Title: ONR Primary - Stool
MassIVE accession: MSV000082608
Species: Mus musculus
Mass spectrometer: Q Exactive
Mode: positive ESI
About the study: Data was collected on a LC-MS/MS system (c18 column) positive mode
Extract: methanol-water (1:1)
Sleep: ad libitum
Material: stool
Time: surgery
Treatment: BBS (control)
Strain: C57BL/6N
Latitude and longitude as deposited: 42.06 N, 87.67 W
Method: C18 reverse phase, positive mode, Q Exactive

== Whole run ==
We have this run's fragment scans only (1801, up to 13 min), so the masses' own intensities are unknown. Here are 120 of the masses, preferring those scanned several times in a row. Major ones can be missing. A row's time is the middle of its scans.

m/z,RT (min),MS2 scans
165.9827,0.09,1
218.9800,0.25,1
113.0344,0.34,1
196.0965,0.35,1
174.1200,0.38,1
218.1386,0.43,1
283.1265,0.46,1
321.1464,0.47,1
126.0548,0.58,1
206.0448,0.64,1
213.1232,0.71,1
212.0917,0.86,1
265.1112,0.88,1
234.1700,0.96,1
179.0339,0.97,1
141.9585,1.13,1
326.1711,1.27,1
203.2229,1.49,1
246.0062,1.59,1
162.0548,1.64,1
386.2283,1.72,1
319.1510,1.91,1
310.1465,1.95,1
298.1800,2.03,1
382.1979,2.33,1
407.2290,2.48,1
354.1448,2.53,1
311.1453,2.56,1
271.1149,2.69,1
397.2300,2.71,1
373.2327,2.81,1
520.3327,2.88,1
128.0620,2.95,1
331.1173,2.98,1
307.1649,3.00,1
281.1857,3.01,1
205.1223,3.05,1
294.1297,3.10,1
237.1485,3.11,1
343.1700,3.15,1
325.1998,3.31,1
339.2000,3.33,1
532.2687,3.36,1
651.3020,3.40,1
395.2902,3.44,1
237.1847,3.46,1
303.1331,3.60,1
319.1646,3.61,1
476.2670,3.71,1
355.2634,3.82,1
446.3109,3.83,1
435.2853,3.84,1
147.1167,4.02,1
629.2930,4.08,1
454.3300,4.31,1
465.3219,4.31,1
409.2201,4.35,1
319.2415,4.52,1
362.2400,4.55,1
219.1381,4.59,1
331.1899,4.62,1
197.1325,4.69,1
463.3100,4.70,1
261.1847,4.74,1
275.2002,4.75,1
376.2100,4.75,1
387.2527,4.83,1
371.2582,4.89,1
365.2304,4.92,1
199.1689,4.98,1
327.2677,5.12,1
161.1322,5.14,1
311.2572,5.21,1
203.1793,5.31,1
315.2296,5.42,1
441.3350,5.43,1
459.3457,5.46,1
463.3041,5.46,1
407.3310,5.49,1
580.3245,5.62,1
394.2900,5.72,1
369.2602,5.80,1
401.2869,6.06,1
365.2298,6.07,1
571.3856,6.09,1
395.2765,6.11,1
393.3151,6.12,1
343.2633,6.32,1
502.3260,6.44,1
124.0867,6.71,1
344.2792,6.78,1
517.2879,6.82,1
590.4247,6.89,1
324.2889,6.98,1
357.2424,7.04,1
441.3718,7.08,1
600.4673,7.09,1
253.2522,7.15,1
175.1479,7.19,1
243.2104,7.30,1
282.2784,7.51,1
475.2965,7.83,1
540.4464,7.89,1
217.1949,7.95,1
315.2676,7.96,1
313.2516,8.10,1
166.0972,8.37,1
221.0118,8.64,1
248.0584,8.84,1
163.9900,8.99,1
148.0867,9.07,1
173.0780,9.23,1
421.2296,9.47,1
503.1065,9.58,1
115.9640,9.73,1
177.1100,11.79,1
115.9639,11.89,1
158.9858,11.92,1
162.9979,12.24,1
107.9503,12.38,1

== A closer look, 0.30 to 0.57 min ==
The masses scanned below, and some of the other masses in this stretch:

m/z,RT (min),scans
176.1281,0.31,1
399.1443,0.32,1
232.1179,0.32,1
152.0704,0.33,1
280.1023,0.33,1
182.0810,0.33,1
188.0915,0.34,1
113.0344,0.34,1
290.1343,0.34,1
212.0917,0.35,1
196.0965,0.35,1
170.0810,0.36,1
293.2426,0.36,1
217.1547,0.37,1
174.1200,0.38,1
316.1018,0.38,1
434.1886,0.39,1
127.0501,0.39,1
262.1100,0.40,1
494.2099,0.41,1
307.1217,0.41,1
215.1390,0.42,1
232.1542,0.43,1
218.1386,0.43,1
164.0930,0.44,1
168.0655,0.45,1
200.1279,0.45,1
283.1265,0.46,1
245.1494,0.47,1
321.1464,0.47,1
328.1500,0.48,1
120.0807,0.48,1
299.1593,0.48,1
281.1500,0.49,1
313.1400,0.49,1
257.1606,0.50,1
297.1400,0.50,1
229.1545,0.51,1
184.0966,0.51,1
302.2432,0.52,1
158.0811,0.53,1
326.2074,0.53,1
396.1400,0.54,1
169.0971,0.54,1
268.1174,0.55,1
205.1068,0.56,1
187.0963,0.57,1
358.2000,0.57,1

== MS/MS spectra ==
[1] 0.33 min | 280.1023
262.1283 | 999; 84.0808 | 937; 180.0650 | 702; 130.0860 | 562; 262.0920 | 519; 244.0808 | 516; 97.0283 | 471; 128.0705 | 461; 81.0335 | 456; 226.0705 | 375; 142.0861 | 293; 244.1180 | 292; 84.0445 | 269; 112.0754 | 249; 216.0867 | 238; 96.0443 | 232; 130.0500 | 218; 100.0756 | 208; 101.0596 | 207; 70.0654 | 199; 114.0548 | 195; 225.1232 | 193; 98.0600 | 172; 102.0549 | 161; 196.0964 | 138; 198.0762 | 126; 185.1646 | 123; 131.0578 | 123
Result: Ion C10H18NO8+, likely [M+H]+ of C10H17NO8; structure open.
Peak formulas, by exact mass: 262.0920: C10H16NO7+ loss of H2O | 244.0808: C10H14NO6+ loss of 2 H2O | 226.0705: C10H12NO5+ loss of 3 H2O | 216.0867: C9H14NO5+ loss of CH2O2 + H2O | 198.0762: C9H12NO4+ | 180.0650: C9H10NO3+ | 142.0861: C7H12NO2+ | 130.0860: C6H12NO2+ | 130.0500: C5H8NO3+ | 128.0705: C6H10NO2+ | 114.0548: C5H8NO2+ | 112.0754: C6H10NO+ | 102.0549: C4H8NO2+ | 101.0596: C5H9O2+ | 100.0756: C5H10NO+ | 98.0600: C5H8NO+ | 97.0283: C5H5O2+ | 96.0443: C5H6NO+ | 84.0808: C5H10N+ | 84.0445: C4H6NO+ | 81.0335: C5H5O+ | 70.0654: C4H8N+

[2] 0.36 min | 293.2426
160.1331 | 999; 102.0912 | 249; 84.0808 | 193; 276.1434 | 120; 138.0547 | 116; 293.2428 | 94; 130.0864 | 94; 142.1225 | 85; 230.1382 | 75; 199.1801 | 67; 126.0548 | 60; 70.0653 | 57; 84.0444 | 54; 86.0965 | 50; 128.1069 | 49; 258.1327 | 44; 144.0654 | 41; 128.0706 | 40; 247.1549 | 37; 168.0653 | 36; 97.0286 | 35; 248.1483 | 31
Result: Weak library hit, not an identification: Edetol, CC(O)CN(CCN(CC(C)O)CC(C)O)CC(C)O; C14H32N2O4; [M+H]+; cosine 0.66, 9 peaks. Candidate ion formulas, none certain: C14H33N2O4+ 0.23. Small ions: 160.1331 C8H18NO2+, 102.0912 C5H12NO+, 84.0808 C5H10N+, 84.0444 C4H6NO+, 70.0653 C4H8N+. Often a marker: 84.0808 (lysine or pipecolate immonium); isomers are possible.

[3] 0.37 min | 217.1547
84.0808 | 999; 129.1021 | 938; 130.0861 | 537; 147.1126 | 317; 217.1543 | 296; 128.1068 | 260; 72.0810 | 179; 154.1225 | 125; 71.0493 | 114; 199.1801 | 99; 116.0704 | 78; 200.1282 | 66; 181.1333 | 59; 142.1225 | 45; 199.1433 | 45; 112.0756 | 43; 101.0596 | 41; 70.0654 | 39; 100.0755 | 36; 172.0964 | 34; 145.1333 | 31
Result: [M+H]+ of Lys-C4:0 (C10H20N2O3); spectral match. O=C(CCC)NC(CCCCN)C(=O)O Could also be C4:0 N-Acyl Lysine (CCCC(=O)NCCCCC(N)C(=O)O).
Peak formulas, by exact mass: 217.1543: precursor | 200.1282: C10H18NO3+ loss of NH3 | 199.1433: C10H19N2O2+ loss of H2O | 181.1333: C10H17N2O+ loss of 2 H2O | 154.1225: C9H16NO+ loss of CH5NO2 | 147.1126: C6H15N2O2+ loss of C4H6O | 130.0861: C6H12NO2+ loss of C4H9NO | 129.1021: C6H13N2O+ loss of C4H8O2 | 116.0704: C5H10NO2+ | 112.0756: C6H10NO+ | 84.0808: C5H10N+ | 72.0810: C4H10N+ | 71.0493: C4H7O+ | 70.0654: C4H8N+

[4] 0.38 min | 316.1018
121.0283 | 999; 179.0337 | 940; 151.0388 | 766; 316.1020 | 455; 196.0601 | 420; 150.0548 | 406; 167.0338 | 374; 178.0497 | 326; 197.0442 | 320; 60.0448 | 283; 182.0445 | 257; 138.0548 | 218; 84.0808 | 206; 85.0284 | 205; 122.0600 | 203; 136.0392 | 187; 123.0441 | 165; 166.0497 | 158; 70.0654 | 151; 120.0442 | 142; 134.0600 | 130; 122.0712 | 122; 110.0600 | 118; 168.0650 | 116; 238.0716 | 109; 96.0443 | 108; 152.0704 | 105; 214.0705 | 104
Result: Level 3: related to the [M+H-2H2O]+ ion of N-acetylneuraminate, CC(=O)NC1C(O)CC(O)(C(=O)O)OC1C(O)C(O)CO, with +C2H2O (+42.0106 Da). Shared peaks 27, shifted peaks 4. That gives C13H18NO8+. Reads as an acetyl group added. The link is tentative.
Peak formulas, by exact mass: 316.1020: precursor | 238.0716: C11H12NO5+ loss of C2H6O3 | 214.0705: C9H12NO5+ | 197.0442: C9H9O5+ | 196.0601: C9H10NO4+ | 182.0445: C8H8NO4+ | 179.0337: C9H7O4+ | 178.0497: C9H8NO3+ | 168.0650: C8H10NO3+ | 167.0338: C8H7O4+ | 166.0497: C8H8NO3+ | 152.0704: C8H10NO2+ | 151.0388: C8H7O3+ | 150.0548: C8H8NO2+ | 138.0548: C7H8NO2+ | 136.0392: C7H6NO2+ | 123.0441: C7H7O2+ | 122.0600: C7H8NO+ | 121.0283: C7H5O2+ | 120.0442: C7H6NO+ | 110.0600: C6H8NO+ | 96.0443: C5H6NO+ | 85.0284: C4H5O2+ | 60.0448: C2H6NO+

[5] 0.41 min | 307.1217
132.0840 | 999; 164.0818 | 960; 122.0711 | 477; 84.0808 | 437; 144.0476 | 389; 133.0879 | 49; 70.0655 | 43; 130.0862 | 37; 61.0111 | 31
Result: Ion C14H19N4O2S+, likely [M]+ of C14H19N4O2S; structure open.
Ranked candidates for C14H19N4O2S [M]+: CC(=O)OCCc1sc[n+](Cc2cnc(C)nc2N)c1C, p=23% | CC(=O)Nc1nc(C)ncc1C[n+]1csc(CCO)c1C (in silico), p=13% | CC(=O)Nc1ccc(C[n+]2csc(CCO)c2C)c(N)n1, p=4% | none of these, p=60%
Peak formulas, by exact mass: 164.0818: C8H10N3O+ | 144.0476: C6H10NOS+ | 132.0840: C6H14NS+ | 122.0711: C6H8N3+ | 84.0808: C5H10N+ | 70.0655: C4H8N+

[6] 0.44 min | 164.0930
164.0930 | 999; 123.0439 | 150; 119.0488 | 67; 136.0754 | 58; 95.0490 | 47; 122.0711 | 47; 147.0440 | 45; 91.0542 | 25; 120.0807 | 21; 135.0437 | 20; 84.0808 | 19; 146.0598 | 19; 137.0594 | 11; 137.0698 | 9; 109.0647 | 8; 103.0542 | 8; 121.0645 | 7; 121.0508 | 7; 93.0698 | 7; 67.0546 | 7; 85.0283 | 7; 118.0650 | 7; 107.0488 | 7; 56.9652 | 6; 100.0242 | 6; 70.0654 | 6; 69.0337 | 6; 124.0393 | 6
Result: Best ion formula, uncertain: C7H10N5+.

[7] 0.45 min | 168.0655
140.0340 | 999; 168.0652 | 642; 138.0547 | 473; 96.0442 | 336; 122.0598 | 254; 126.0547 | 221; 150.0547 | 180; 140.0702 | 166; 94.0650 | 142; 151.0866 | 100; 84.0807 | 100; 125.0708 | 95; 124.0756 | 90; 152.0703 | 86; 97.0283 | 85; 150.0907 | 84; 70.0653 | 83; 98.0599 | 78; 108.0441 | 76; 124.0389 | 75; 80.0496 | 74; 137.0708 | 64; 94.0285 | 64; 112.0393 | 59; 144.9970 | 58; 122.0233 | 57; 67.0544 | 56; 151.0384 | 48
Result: Composition C8H10NO3+; not identified further.
Peak formulas, by exact mass: 168.0652: precursor | 151.0384: C8H7O3+ loss of NH3 | 150.0547: C8H8NO2+ loss of H2O | 140.0702: C7H10NO2+ loss of CO | 140.0340: C6H6NO3+ loss of C2H4 | 138.0547: C7H8NO2+ loss of CH2O | 126.0547: C6H8NO2+ loss of C2H2O | 124.0756: C7H10NO+ loss of CO2 | 124.0389: C6H6NO2+ loss of C2H4O | 122.0598: C7H8NO+ loss of CH2O2 | 122.0233: C6H4NO2+ loss of C2H6O | 112.0393: C5H6NO2+ loss of C3H4O | 108.0441: C6H6NO+ loss of C2H4O2 | 98.0599: C5H8NO+ loss of C3H2O2 | 97.0283: C5H5O2+ loss of C3H5NO | 96.0442: C5H6NO+ loss of C3H4O2 | 94.0650: C6H8N+ loss of C2H2O3 | 94.0285: C5H4NO+ loss of C3H6O2 | 84.0807: C5H10N+ loss of C3O3 | 80.0496: C5H6N+ loss of C3H4O3 | 70.0653: C4H8N+ loss of C4H2O3 | 67.0544: C5H7+

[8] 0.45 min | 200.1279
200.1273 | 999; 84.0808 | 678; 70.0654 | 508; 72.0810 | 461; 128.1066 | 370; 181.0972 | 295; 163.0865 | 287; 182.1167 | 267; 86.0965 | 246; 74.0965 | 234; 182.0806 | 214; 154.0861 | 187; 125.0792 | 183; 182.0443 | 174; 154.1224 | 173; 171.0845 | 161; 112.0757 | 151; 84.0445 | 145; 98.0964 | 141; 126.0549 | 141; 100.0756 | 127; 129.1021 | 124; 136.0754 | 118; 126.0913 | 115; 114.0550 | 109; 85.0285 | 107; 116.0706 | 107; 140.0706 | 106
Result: Appears at about the same time as scan 3, and together they fit one molecule, C10H20N2O3, as [M+H]+ there and [M+H-NH3]+ here. The ion is then C10H18NO3+.
Peak formulas, by exact mass: 200.1273: precursor | 182.1167: C10H16NO2+ loss of H2O | 154.1224: C9H16NO+ loss of CH2O2 | 154.0861: C8H12NO2+ loss of C2H6O | 140.0706: C7H10NO2+ loss of C3H8O | 136.0754: C8H10NO+ | 128.1066: C7H14NO+ loss of C3H4O2 | 126.0913: C7H12NO+ loss of C3H6O2 | 126.0549: C6H8NO2+ loss of C4H10O | 116.0706: C5H10NO2+ loss of C5H8O | 114.0550: C5H8NO2+ loss of C5H10O | 112.0757: C6H10NO+ loss of C4H8O2 | 100.0756: C5H10NO+ | 98.0964: C6H12N+ | 86.0965: C5H12N+ | 85.0285: C4H5O2+ | 84.0808: C5H10N+ | 84.0445: C4H6NO+ | 74.0965: C4H12N+ | 72.0810: C4H10N+ | 70.0654: C4H8N+

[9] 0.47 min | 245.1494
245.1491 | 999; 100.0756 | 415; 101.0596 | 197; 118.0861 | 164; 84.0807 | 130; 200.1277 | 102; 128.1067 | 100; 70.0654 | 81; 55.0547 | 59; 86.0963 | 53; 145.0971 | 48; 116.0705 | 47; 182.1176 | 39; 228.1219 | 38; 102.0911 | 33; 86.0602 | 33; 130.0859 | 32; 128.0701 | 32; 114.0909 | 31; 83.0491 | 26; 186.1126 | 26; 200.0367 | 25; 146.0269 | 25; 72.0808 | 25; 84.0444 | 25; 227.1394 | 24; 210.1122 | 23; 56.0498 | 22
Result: Composition C11H21N2O4+; not identified further. Class: Carboxylic acids and derivatives.
Peak formulas, by exact mass: 245.1491: precursor | 228.1219: C11H18NO4+ loss of NH3 | 227.1394: C11H19N2O3+ loss of H2O | 210.1122: C11H16NO3+ loss of H2O + NH3 | 200.1277: C10H18NO3+ loss of CH3NO | 186.1126: C9H16NO3+ loss of C2H5NO | 182.1176: C10H16NO2+ loss of CH5NO2 | 145.0971: C6H13N2O2+ | 130.0859: C6H12NO2+ | 128.1067: C7H14NO+ | 128.0701: C6H10NO2+ | 118.0861: C5H12NO2+ | 116.0705: C5H10NO2+ | 114.0909: C6H12NO+ | 102.0911: C5H12NO+ | 101.0596: C5H9O2+ | 100.0756: C5H10NO+ | 86.0963: C5H12N+ | 86.0602: C4H8NO+ | 84.0807: C5H10N+ | 84.0444: C4H6NO+ | 83.0491: C5H7O+ | 72.0808: C4H10N+ | 70.0654: C4H8N+ | 56.0498: C3H6N+ | 55.0547: C4H7+

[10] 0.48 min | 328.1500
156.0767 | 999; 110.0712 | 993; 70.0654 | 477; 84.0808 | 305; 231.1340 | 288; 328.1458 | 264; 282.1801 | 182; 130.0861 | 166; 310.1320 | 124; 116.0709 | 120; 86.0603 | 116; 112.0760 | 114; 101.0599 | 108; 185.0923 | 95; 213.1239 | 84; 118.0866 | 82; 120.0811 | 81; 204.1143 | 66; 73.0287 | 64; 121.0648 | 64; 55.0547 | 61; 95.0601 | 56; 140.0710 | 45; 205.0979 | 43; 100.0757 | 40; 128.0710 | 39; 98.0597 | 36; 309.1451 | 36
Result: Best ion formula, uncertain: C14H22N3O6+.
Peak formulas, by exact mass: 231.1340: C10H19N2O4+ loss of C4H3NO2 | 213.1239: C10H17N2O3+ | 205.0979: C11H13N2O2+ | 185.0923: C8H13N2O3+ | 156.0767: C6H10N3O2+ | 140.0710: C7H10NO2+ | 130.0861: C6H12NO2+ | 121.0648: C8H9O+ | 120.0811: C8H10N+ | 118.0866: C5H12NO2+ | 116.0709: C5H10NO2+ | 110.0712: C5H8N3+ | 101.0599: C5H9O2+ | 95.0601: C5H7N2+ | 86.0603: C4H8NO+ | 84.0808: C5H10N+ | 73.0287: C3H5O2+ | 70.0654: C4H8N+ | 55.0547: C4H7+

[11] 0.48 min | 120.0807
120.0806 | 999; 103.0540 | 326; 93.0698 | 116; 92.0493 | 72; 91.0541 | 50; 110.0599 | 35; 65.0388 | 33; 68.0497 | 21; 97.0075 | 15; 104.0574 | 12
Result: Composition C8H10N+; not identified further. Class: Organonitrogen compounds.
Peak formulas, by exact mass: 120.0806: precursor | 103.0540: C8H7+ loss of NH3 | 93.0698: C7H9+ loss of HCN | 92.0493: C6H6N+ loss of C2H4 | 91.0541: C7H7+ loss of CH3N | 68.0497: C4H6N+ loss of C4H4 | 65.0388: C5H5+ loss of C3H5N

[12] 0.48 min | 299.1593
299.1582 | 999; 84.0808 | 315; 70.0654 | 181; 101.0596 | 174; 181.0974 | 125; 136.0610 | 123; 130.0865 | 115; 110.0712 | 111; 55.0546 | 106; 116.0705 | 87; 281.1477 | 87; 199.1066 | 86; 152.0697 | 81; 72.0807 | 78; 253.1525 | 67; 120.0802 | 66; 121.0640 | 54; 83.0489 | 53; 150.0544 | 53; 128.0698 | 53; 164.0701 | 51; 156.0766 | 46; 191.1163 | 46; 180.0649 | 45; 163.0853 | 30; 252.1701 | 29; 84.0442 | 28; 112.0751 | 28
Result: Composition C14H23N2O5+; not identified further.
Peak formulas, by exact mass: 299.1582: precursor | 199.1066: C9H15N2O3+ | 181.0974: C9H13N2O2+ | 180.0649: C9H10NO3+ | 164.0701: C9H10NO2+ | 152.0697: C8H10NO2+ | 150.0544: C8H8NO2+ | 136.0610: C4H10NO4+ | 130.0865: C6H12NO2+ | 128.0698: C6H10NO2+ | 121.0640: C8H9O+ | 120.0802: C8H10N+ | 116.0705: C5H10NO2+ | 101.0596: C5H9O2+ | 84.0808: C5H10N+ | 84.0442: C4H6NO+ | 83.0489: C5H7O+ | 72.0807: C4H10N+ | 70.0654: C4H8N+ | 55.0546: C4H7+

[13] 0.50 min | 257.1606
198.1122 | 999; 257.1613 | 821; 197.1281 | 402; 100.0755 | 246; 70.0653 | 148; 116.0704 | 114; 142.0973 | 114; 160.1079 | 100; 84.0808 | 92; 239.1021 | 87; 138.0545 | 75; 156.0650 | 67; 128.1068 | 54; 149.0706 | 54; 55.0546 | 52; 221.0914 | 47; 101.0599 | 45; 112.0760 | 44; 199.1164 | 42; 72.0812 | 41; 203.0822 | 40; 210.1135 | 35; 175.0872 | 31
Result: Ion C11H21N4O3+, likely [M+H]+ of C11H20N4O3; structure open. Class: Carboxylic acids and derivatives.
Ranked candidates for C11H20N4O3 [M+H]+: N=C(N)NCCCCC(=O)N1CCCC1C(=O)O (in silico), p=20% | none of these, p=80%
Peak formulas, by exact mass: 257.1613: precursor | 198.1122: C10H16NO3+ loss of CH5N3 | 197.1281: C10H17N2O2+ loss of CH4N2O | 160.1079: C6H14N3O2+ loss of C5H7NO | 156.0650: C7H10NO3+ | 149.0706: C8H9N2O+ | 142.0973: C6H12N3O+ | 138.0545: C7H8NO2+ | 128.1068: C7H14NO+ | 116.0704: C5H10NO2+ | 112.0760: C6H10NO+ | 101.0599: C5H9O2+ | 100.0755: C5H10NO+ | 84.0808: C5H10N+ | 72.0812: C4H10N+ | 70.0653: C4H8N+ | 55.0546: C4H7+

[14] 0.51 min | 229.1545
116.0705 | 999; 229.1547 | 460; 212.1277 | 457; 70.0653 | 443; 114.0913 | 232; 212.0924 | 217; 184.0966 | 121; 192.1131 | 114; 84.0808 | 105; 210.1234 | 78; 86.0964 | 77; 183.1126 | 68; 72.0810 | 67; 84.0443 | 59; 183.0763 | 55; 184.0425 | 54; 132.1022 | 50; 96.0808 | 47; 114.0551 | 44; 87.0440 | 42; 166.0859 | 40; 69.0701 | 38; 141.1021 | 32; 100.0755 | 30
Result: Ion C11H21N2O3+, likely [M+H]+ of C11H20N2O3; structure open. Class: Carboxylic acids and derivatives.
Ranked candidates for C11H20N2O3 [M+H]+: 1-(6-aminohexanoyl)pyrrolidine-2-carboxylic acid, NCCCCCC(=O)N1CCCC1C(=O)O (in silico), p=19% | none of these, p=81%
Peak formulas, by exact mass: 229.1547: precursor | 212.1277: C11H18NO3+ loss of NH3 | 184.0966: C9H14NO3+ loss of C2H7N | 183.1126: C9H15N2O2+ loss of C2H6O | 166.0859: C9H12NO2+ | 132.1022: C6H14NO2+ loss of C5H7NO | 116.0705: C5H10NO2+ | 114.0913: C6H12NO+ | 114.0551: C5H8NO2+ | 96.0808: C6H10N+ | 87.0440: C4H7O2+ | 86.0964: C5H12N+ | 84.0808: C5H10N+ | 84.0443: C4H6NO+ | 72.0810: C4H10N+ | 70.0653: C4H8N+

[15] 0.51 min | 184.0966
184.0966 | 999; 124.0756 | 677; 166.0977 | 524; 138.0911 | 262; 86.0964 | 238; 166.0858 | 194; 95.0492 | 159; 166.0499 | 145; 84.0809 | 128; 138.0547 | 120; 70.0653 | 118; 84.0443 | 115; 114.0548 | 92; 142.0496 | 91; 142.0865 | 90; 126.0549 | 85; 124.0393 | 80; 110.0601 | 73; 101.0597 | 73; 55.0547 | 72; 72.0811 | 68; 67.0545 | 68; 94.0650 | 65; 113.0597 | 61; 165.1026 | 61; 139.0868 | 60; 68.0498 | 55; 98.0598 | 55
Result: Composition C9H14NO3+; not identified further.
Peak formulas, by exact mass: 184.0966: precursor | 166.0858: C9H12NO2+ loss of H2O | 142.0865: C7H12NO2+ loss of C2H2O | 142.0496: C6H8NO3+ loss of C3H6 | 138.0911: C8H12NO+ loss of CH2O2 | 138.0547: C7H8NO2+ loss of C2H6O | 126.0549: C6H8NO2+ loss of C3H6O | 124.0756: C7H10NO+ loss of C2H4O2 | 124.0393: C6H6NO2+ loss of C3H8O | 114.0548: C5H8NO2+ loss of C4H6O | 113.0597: C6H9O2+ loss of C3H5NO | 110.0601: C6H8NO+ loss of C3H6O2 | 101.0597: C5H9O2+ loss of C4H5NO | 98.0598: C5H8NO+ loss of C4H6O2 | 95.0492: C6H7O+ loss of C3H7NO2 | 94.0650: C6H8N+ loss of C3H6O3 | 86.0964: C5H12N+ loss of C4H2O3 | 84.0809: C5H10N+ | 84.0443: C4H6NO+ | 72.0811: C4H10N+ | 70.0653: C4H8N+ | 68.0498: C4H6N+ | 67.0545: C5H7+ | 55.0547: C4H7+

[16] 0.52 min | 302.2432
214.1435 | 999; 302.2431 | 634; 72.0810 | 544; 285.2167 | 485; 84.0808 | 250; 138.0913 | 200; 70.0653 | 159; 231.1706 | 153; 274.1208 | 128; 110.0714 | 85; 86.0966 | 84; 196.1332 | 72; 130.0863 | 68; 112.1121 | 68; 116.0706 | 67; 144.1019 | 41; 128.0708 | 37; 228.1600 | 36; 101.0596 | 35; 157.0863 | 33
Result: Ion C15H32N3O3+, likely [M+H]+ of C15H31N3O3; structure open.
Ranked candidates for C15H31N3O3 [M+H]+: NCCCCNCCCNC(=O)CCCCCCC(=O)O (in silico), p=17% | NCCCNCCCCNC(=O)CCCCCCC(=O)O (in silico), p=3% | none of these, p=80%
Peak formulas, by exact mass: 302.2431: precursor | 285.2167: C15H29N2O3+ loss of NH3 | 231.1706: C11H23N2O3+ loss of C4H9N | 214.1435: C11H20NO3+ loss of C4H12N2 | 144.1019: C7H14NO2+ | 138.0913: C8H12NO+ | 130.0863: C6H12NO2+ | 116.0706: C5H10NO2+ | 112.1121: C7H14N+ | 110.0714: C5H8N3+ | 86.0966: C5H12N+ | 84.0808: C5H10N+ | 72.0810: C4H10N+ | 70.0653: C4H8N+

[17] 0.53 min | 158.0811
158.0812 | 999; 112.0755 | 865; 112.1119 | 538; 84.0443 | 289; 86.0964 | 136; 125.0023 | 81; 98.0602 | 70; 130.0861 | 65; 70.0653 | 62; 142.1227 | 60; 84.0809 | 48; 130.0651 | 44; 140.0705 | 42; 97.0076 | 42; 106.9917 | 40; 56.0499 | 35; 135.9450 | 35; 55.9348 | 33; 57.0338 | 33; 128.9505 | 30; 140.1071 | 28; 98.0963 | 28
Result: Composition C7H12NO3+; not identified further. Class: Carboxylic acids and derivatives.
Ranked candidates: 2-(ethylamino)pentanedioic acid, CCNC(CCC(=O)O)C(=O)O as [M+H-H2O]+, p=10% | 1-ethyl-5-oxopyrrolidine-2-carboxylic acid, CCN1C(=O)CCC1C(=O)O as [M+H]+, p=6% | none of these, p=84%
Peak formulas, by exact mass: 158.0812: precursor | 140.0705: C7H10NO2+ loss of H2O | 130.0861: C6H12NO2+ loss of CO | 112.0755: C6H10NO+ loss of CH2O2 | 98.0602: C5H8NO+ loss of C2H4O2 | 86.0964: C5H12N+ loss of C2O3 | 84.0809: C5H10N+ loss of C2H2O3 | 84.0443: C4H6NO+ loss of C3H6O2 | 70.0653: C4H8N+ loss of C3H4O3 | 56.0499: C3H6N+

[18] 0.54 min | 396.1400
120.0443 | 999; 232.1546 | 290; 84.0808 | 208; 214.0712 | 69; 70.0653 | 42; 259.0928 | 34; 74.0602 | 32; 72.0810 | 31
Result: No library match. Candidate ion formulas, none certain: C17H22N3O8+ 0.52. Top candidate: [M+H]+ of C17H21N3O8. Under C17H22N3O8+: assigned ions: 214.0712 C9H12NO5+, 120.0443 C7H6NO+, 84.0808 C5H10N+, 70.0653 C4H8N+.

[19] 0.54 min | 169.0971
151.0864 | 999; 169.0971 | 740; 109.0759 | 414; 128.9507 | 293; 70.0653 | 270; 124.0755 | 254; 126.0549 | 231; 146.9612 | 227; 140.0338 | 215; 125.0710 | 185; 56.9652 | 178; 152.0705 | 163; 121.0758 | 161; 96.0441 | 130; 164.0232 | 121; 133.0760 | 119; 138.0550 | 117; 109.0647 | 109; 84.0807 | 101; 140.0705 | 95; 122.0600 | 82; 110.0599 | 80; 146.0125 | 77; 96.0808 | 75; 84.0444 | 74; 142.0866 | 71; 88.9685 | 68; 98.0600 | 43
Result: Composition C8H13N2O2+; not identified further.
Peak formulas, by exact mass: 169.0971: precursor | 152.0705: C8H10NO2+ loss of NH3 | 151.0864: C8H11N2O+ loss of H2O | 142.0866: C7H12NO2+ loss of HCN | 140.0705: C7H10NO2+ loss of CH3N | 138.0550: C7H8NO2+ loss of CH5N | 133.0760: C8H9N2+ loss of 2 H2O | 126.0549: C6H8NO2+ loss of C2H5N | 125.0710: C6H9N2O+ loss of C2H4O | 124.0755: C7H10NO+ loss of CH3NO | 122.0600: C7H8NO+ loss of CH5NO | 121.0758: C7H9N2+ loss of CH4O2 | 110.0599: C6H8NO+ loss of C2H5NO | 109.0759: C6H9N2+ loss of C2H4O2 | 109.0647: C7H9O+ loss of CH4N2O | 98.0600: C5H8NO+ loss of C3H5NO | 96.0808: C6H10N+ loss of C2H3NO2 | 96.0441: C5H6NO+ loss of C3H7NO | 84.0807: C5H10N+ loss of C3H3NO2 | 84.0444: C4H6NO+ loss of C4H7NO | 70.0653: C4H8N+ loss of C4H5NO2

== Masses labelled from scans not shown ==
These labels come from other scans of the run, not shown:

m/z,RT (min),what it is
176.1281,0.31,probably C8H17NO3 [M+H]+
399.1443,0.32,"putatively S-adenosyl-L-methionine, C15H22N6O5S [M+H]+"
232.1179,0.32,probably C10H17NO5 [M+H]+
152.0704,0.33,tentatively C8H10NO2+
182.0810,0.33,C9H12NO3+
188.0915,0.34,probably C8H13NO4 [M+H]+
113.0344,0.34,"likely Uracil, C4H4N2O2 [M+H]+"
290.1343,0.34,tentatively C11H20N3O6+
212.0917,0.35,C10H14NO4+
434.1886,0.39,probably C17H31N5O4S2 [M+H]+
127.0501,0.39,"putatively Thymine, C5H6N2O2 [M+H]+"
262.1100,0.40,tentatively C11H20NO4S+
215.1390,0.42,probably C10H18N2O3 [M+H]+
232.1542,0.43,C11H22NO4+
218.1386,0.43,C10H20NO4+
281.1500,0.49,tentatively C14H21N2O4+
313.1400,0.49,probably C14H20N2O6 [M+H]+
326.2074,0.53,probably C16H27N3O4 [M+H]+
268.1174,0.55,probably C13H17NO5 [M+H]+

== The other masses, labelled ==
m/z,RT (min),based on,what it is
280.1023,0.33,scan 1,probably C10H17NO8 [M+H]+
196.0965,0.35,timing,probably [M+H-2H2O]+ of the molecule that gives 232.1179 (C10H17NO5)
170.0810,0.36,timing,probably [M+H-H2O]+ of the molecule that gives 188.0915 (C8H13NO4)
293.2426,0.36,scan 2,not assigned
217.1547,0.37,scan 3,"putatively Lys-C4:0 or an isomer, C10H20N2O3 [M+H]+"
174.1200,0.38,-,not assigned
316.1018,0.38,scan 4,C13H18NO8+
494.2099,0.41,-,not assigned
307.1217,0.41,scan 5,probably C14H19N4O2S [M]+
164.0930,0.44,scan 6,tentatively C7H10N5+
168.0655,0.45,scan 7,C8H10NO3+
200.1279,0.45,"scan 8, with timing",probably [M+H-NH3]+ of the molecule that gives 217.1547 (putatively Lys-C4:0 or an isomer)
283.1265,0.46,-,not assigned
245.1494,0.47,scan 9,C11H21N2O4+
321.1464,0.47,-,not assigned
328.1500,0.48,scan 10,tentatively C14H22N3O6+
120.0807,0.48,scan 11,C8H10N+
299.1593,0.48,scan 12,C14H23N2O5+
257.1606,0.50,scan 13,probably C11H20N4O3 [M+H]+
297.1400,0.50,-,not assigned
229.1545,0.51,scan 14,probably C11H20N2O3 [M+H]+
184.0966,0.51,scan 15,C9H14NO3+
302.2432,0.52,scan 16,probably C15H31N3O3 [M+H]+
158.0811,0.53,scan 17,C7H12NO3+
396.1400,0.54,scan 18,not assigned
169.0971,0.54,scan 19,C8H13N2O2+
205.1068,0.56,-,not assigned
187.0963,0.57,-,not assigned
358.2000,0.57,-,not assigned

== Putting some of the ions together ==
- At 0.32 min, 2 masses probably come from one molecule, C10H17NO5: 232.1179 [M+H]+ and 196.0965 [M+H-2H2O]+.
- At 0.34 min, 2 masses probably come from one molecule, C8H13NO4: 188.0915 [M+H]+ and 170.0810 [M+H-H2O]+.
- At 0.37 min, 2 masses probably come from one molecule, putatively Lys-C4:0 or an isomer (C10H20N2O3): 217.1547 [M+H]+ and 200.1279 [M+H-NH3]+.